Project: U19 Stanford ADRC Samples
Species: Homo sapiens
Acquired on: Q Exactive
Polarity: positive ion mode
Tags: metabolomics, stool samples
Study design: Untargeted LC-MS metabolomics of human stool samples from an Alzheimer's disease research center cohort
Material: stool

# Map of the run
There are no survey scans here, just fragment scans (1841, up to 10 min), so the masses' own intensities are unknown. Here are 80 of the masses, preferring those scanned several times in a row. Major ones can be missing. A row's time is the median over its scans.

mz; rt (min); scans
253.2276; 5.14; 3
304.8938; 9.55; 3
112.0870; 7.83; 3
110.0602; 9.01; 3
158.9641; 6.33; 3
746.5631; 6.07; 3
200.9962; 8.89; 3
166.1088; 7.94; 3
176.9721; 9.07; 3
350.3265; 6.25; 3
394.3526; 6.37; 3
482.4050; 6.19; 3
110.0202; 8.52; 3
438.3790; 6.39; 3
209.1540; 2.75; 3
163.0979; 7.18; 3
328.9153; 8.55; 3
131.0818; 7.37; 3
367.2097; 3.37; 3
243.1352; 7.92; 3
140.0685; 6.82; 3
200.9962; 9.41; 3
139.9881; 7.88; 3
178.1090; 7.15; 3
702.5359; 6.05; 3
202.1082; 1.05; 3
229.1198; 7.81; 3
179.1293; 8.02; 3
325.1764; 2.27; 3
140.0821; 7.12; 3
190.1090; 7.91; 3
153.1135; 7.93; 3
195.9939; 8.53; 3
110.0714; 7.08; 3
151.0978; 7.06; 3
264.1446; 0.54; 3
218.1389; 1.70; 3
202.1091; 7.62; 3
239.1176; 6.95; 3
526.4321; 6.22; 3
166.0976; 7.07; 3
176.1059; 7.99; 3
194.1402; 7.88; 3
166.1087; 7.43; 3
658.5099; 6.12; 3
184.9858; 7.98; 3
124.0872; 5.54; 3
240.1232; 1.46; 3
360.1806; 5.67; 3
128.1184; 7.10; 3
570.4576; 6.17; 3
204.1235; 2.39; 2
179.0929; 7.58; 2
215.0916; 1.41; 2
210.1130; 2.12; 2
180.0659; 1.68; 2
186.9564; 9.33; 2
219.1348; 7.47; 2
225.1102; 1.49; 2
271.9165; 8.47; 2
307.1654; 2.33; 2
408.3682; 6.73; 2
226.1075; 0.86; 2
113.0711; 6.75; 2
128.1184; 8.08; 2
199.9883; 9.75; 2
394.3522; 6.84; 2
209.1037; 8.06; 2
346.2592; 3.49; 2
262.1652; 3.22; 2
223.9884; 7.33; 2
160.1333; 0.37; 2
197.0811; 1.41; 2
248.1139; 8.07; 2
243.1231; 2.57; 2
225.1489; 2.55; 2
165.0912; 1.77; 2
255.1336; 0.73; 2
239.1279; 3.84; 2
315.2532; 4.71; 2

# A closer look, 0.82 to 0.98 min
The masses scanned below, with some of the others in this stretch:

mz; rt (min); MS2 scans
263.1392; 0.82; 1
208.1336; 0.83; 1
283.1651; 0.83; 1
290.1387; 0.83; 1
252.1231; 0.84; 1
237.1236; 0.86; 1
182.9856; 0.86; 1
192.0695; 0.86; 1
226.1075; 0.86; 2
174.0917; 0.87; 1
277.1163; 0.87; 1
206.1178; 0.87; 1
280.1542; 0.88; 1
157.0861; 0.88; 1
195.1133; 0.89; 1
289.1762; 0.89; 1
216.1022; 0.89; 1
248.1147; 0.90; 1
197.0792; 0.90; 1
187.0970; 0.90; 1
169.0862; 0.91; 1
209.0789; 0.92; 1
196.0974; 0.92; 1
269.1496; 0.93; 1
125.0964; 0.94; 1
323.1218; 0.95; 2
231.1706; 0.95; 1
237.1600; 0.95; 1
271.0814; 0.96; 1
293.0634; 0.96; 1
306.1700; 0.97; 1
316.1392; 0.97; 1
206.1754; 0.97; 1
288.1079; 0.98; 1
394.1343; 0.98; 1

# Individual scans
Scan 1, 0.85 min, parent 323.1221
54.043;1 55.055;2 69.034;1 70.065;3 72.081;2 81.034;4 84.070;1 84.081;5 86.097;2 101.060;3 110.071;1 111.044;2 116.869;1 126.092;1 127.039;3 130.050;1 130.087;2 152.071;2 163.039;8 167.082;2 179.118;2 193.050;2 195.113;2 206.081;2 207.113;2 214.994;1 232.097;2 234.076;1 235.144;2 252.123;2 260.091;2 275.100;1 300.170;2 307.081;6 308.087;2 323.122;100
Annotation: By mass alone: 127.039 C6H7O3+, 101.060 C5H9O2+, 84.081 C5H10N+, 81.034 C5H5O+, 70.065 C4H8N+. Commonly read as 84.081 (lysine or pipecolate immonium), 70.065 (proline immonium), though other structures fit. Formula: undetermined. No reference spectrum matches.

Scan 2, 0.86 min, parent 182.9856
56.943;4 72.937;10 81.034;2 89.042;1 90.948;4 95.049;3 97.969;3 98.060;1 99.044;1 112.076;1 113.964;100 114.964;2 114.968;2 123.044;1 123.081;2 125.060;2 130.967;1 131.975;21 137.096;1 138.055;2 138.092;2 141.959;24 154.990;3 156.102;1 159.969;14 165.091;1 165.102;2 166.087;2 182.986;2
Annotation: Reads as inorganic or metal-containing ion.

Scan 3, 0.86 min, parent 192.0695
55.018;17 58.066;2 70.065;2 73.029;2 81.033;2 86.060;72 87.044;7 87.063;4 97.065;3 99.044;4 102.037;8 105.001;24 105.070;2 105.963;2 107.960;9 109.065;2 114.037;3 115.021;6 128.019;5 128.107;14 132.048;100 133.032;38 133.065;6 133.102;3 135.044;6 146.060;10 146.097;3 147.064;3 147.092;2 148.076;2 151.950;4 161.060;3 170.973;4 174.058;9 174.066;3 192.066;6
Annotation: Losses from the precursor: C2H4O2 to 132.048. Peaks explained: 133.032 C5H9O2S+, 132.048 C5H10NOS+, 105.001 C3H5O2S+, 86.060 C4H8NO+. [M+H]+ of C7H13NO3S, probably 3-(2-acetamidoethylsulfanyl)propanoic acid, CC(=O)NCCSCCC(=O)O. Likely class: Carboxylic acids and derivatives.
Possible structures for C7H13NO3S [M+H]+ (probability):
3-(2-acetamidoethylsulfanyl)propanoic acid, CC(=O)NCCSCCC(=O)O (0.71)
none of these (0.29)

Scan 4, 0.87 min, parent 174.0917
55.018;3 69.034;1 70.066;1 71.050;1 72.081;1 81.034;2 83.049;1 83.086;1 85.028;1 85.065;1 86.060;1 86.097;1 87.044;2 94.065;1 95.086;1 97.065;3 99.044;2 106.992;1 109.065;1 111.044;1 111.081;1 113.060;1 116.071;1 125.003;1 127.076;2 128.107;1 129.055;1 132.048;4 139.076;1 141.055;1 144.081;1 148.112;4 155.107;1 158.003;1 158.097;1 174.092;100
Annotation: Losses from the precursor: CH2O to 144.081. Best ion formula, uncertain: C11H12NO+. This scan alone may not settle the call.

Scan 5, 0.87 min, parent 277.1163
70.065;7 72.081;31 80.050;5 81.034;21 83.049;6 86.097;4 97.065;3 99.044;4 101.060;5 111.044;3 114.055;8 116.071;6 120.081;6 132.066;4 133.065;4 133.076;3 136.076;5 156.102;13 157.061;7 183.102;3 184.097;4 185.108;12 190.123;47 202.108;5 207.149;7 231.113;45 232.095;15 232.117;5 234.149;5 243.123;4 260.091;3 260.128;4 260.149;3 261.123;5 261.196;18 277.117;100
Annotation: Losses from the precursor: CH3NO to 232.095. Likely formula C12H18N2O4 ([M+Na]+, ion C12H18N2NaO4+). Likely class: Carboxylic acids and derivatives. This scan alone may not settle the call.

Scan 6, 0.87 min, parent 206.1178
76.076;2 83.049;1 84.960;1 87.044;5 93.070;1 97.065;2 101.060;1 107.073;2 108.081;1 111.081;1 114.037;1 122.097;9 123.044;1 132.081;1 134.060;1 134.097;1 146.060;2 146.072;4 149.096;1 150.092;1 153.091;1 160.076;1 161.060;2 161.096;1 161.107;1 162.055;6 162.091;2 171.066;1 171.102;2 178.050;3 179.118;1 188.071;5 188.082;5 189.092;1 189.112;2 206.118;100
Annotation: Losses from the precursor: NH3 to 189.092, C2H7N to 161.060, C2H6O to 160.076. Fragment formulas: 162.091 C10H12NO+, 162.055 C9H8NO2+, 122.097 C8H12N+, 87.044 C4H7O2+. Likely formula C12H15NO2 ([M+H]+, ion C12H16NO2+).

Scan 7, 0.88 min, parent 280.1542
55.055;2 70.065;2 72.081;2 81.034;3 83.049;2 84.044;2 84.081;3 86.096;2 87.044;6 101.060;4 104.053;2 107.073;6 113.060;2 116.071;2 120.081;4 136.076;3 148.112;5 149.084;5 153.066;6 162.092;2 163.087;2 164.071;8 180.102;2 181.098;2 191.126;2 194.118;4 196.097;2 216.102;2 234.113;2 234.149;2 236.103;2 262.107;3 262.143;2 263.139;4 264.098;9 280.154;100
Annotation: Losses from the precursor: H2O to 262.143, CH2O2 to 234.149, C2H6O to 234.113, C5H8O4 to 148.112. Fragments: 194.118 C11H16NO2+, 164.071 C9H10NO2+, 148.112 C10H14N+, 120.081 C8H10N+, 101.060 C5H9O2+, 87.044 C4H7O2+. Best ion formula, uncertain: C15H22NO4+.

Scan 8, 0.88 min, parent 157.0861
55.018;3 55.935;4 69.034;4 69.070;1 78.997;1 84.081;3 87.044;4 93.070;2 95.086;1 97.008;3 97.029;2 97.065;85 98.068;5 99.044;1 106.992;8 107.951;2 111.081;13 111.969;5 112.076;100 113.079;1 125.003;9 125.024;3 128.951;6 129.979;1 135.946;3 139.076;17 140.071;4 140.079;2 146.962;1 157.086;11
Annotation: Losses from the precursor: H2O to 139.076, CH2O2 to 111.081, C2H4O2 to 97.065. Likely formula C8H12O3 ([M+H]+, ion C8H13O3+).

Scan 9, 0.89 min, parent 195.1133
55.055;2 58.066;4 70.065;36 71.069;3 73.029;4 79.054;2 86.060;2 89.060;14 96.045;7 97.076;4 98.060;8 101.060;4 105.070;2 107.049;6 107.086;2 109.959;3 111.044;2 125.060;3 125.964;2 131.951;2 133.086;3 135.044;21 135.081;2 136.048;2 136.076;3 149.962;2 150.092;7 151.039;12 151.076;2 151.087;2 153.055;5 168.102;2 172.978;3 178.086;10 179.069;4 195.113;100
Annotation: Losses from the precursor: NH3 to 178.086, CH3NO to 150.092. Assigned product ions: 178.086 C10H12NO2+, 135.044 C8H7O2+, 70.065 C4H8N+. Tentatively O=C1C2CCCN2C(=O)C2CCCN12 or a related isomer (C10H14N2O2, [M+H]+).

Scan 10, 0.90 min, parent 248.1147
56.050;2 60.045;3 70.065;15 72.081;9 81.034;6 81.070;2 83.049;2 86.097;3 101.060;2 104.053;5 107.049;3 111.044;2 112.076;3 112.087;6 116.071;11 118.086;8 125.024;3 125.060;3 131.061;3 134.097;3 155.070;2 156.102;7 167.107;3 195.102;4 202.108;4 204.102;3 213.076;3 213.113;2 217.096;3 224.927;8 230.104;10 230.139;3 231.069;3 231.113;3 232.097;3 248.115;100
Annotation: Losses from the precursor: H2O to 230.104. Best ion formula, uncertain: C11H14N5O2+. This scan alone may not settle the call.

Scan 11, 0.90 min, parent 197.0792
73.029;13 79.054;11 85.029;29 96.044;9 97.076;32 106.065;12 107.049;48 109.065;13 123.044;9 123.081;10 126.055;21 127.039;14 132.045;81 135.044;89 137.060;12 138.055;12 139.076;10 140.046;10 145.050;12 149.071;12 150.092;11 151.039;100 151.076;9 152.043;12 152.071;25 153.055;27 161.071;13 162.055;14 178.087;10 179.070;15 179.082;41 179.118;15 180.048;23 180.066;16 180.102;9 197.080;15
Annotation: By mass alone: 153.055 C8H9O3+, 152.071 C8H10NO2+, 126.055 C6H8NO2+, 107.049 C7H7O+, 85.029 C4H5O2+. Formula: undetermined. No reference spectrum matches.

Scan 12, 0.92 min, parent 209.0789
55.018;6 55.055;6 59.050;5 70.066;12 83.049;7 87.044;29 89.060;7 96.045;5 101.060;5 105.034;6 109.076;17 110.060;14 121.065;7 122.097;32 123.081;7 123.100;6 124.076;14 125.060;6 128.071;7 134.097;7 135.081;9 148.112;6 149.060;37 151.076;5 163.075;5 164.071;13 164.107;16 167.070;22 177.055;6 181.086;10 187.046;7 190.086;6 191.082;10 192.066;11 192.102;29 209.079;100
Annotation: By mass alone: 135.081 C9H11O+, 123.081 C8H11O+, 89.060 C4H9O2+, 87.044 C4H7O2+, 70.066 C4H8N+. Commonly read as 89.060 (polyethylene glycol unit), 70.066 (proline immonium), though other structures fit. Formula: undetermined. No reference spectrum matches.

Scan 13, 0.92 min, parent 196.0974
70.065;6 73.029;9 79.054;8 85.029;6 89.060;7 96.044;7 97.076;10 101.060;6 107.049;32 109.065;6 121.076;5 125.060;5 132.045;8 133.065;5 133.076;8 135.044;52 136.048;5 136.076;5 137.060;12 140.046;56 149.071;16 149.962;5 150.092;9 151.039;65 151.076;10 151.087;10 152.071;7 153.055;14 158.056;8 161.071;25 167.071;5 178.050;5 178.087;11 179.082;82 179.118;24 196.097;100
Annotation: Losses from the precursor: H2O to 178.087, CH3NO to 151.076, C2H7N to 151.039, CH2O2 to 150.092. Best ion formula, uncertain: C10H14NO3+.

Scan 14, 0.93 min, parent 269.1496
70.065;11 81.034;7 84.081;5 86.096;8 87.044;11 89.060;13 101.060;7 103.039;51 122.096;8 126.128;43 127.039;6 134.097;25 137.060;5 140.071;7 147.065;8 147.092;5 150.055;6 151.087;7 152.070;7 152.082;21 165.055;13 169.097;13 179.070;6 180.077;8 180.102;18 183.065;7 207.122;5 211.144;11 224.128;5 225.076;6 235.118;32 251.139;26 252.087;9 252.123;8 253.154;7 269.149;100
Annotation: Losses from the precursor: NH3 to 252.123, H2O to 251.139, CH3NO to 224.128. Best ion formula, uncertain: C13H21N2O4+. This scan alone may not settle the call.

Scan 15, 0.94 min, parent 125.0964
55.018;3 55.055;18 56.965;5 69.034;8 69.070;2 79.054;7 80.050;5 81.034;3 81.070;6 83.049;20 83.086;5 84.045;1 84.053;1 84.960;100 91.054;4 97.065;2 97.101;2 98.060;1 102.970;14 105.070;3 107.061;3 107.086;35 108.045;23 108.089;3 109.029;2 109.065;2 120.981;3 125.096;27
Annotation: Losses from the precursor: H2O to 107.086, C3H6 to 83.049. Assigned product ions: 107.086 C8H11+, 83.049 C5H7O+. Likely formula C8H12O ([M+H]+, ion C8H13O+). Much of the strong signal is not assigned to this ion.

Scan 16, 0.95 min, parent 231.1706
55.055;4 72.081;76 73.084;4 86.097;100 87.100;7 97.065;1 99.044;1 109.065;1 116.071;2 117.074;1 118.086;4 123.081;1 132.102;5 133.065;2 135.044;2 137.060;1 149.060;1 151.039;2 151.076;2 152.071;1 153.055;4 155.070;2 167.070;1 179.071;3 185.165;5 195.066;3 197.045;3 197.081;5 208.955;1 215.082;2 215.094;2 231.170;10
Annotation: Fragment formulas: 185.165 C10H21N2O+, 132.102 C6H14NO2+, 86.097 C5H12N+, 72.081 C4H10N+. Tentatively ValylIsoleucine, CCC(C)C(NC(=O)C(N)C(C)C)C(=O)O or a related isomer (C11H22N2O3, [M+H]+). Likely class: Carboxylic acids and derivatives.

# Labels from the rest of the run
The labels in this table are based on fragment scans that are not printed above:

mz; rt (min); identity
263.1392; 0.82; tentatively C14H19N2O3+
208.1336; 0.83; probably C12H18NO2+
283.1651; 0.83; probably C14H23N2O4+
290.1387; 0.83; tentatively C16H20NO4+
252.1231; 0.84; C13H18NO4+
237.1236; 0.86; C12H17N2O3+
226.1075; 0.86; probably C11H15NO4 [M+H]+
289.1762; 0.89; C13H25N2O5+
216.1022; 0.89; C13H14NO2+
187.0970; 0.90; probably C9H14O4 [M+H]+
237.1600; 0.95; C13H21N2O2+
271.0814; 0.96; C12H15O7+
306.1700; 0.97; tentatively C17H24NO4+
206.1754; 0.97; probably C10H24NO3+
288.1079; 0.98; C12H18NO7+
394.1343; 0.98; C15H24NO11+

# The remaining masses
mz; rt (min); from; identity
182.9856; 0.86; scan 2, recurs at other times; probably an inorganic or metal-containing ion (perhaps background, or a peak's tail)
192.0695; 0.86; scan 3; likely 3-(2-acetamidoethylsulfanyl)propanoic acid, C7H13NO3S [M+H]+
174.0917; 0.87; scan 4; tentatively C11H12NO+
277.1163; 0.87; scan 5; probably C12H18N2O4 [M+Na]+
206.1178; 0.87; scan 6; probably C12H15NO2 [M+H]+
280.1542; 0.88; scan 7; tentatively C15H22NO4+
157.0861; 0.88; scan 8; probably C8H12O3 [M+H]+
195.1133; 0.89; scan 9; tentatively O=C1C2CCCN2C(=O)C2CCCN12 or an isomer, C10H14N2O2 [M+H]+
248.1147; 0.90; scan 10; tentatively C11H14N5O2+
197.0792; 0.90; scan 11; not assigned
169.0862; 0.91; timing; probably [M+H-H2O]+ of the molecule that gives 187.0970 (C9H14O4)
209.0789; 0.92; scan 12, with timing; probably [M+Na]+ of the molecule that gives 187.0970 (C9H14O4)
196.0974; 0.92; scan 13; tentatively C10H14NO3+
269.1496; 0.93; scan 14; tentatively C13H21N2O4+
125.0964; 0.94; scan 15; probably C8H12O [M+H]+ (the spectrum may be mixed)
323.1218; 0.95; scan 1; not assigned
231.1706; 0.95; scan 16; tentatively ValylIsoleucine or an isomer, C11H22N2O3 [M+H]+
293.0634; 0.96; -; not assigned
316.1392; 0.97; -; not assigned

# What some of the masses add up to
- At 0.90 min, 3 masses probably come from one molecule, C9H14O4: 187.0970 [M+H]+, 209.0789 [M+Na]+ and 169.0862 [M+H-H2O]+.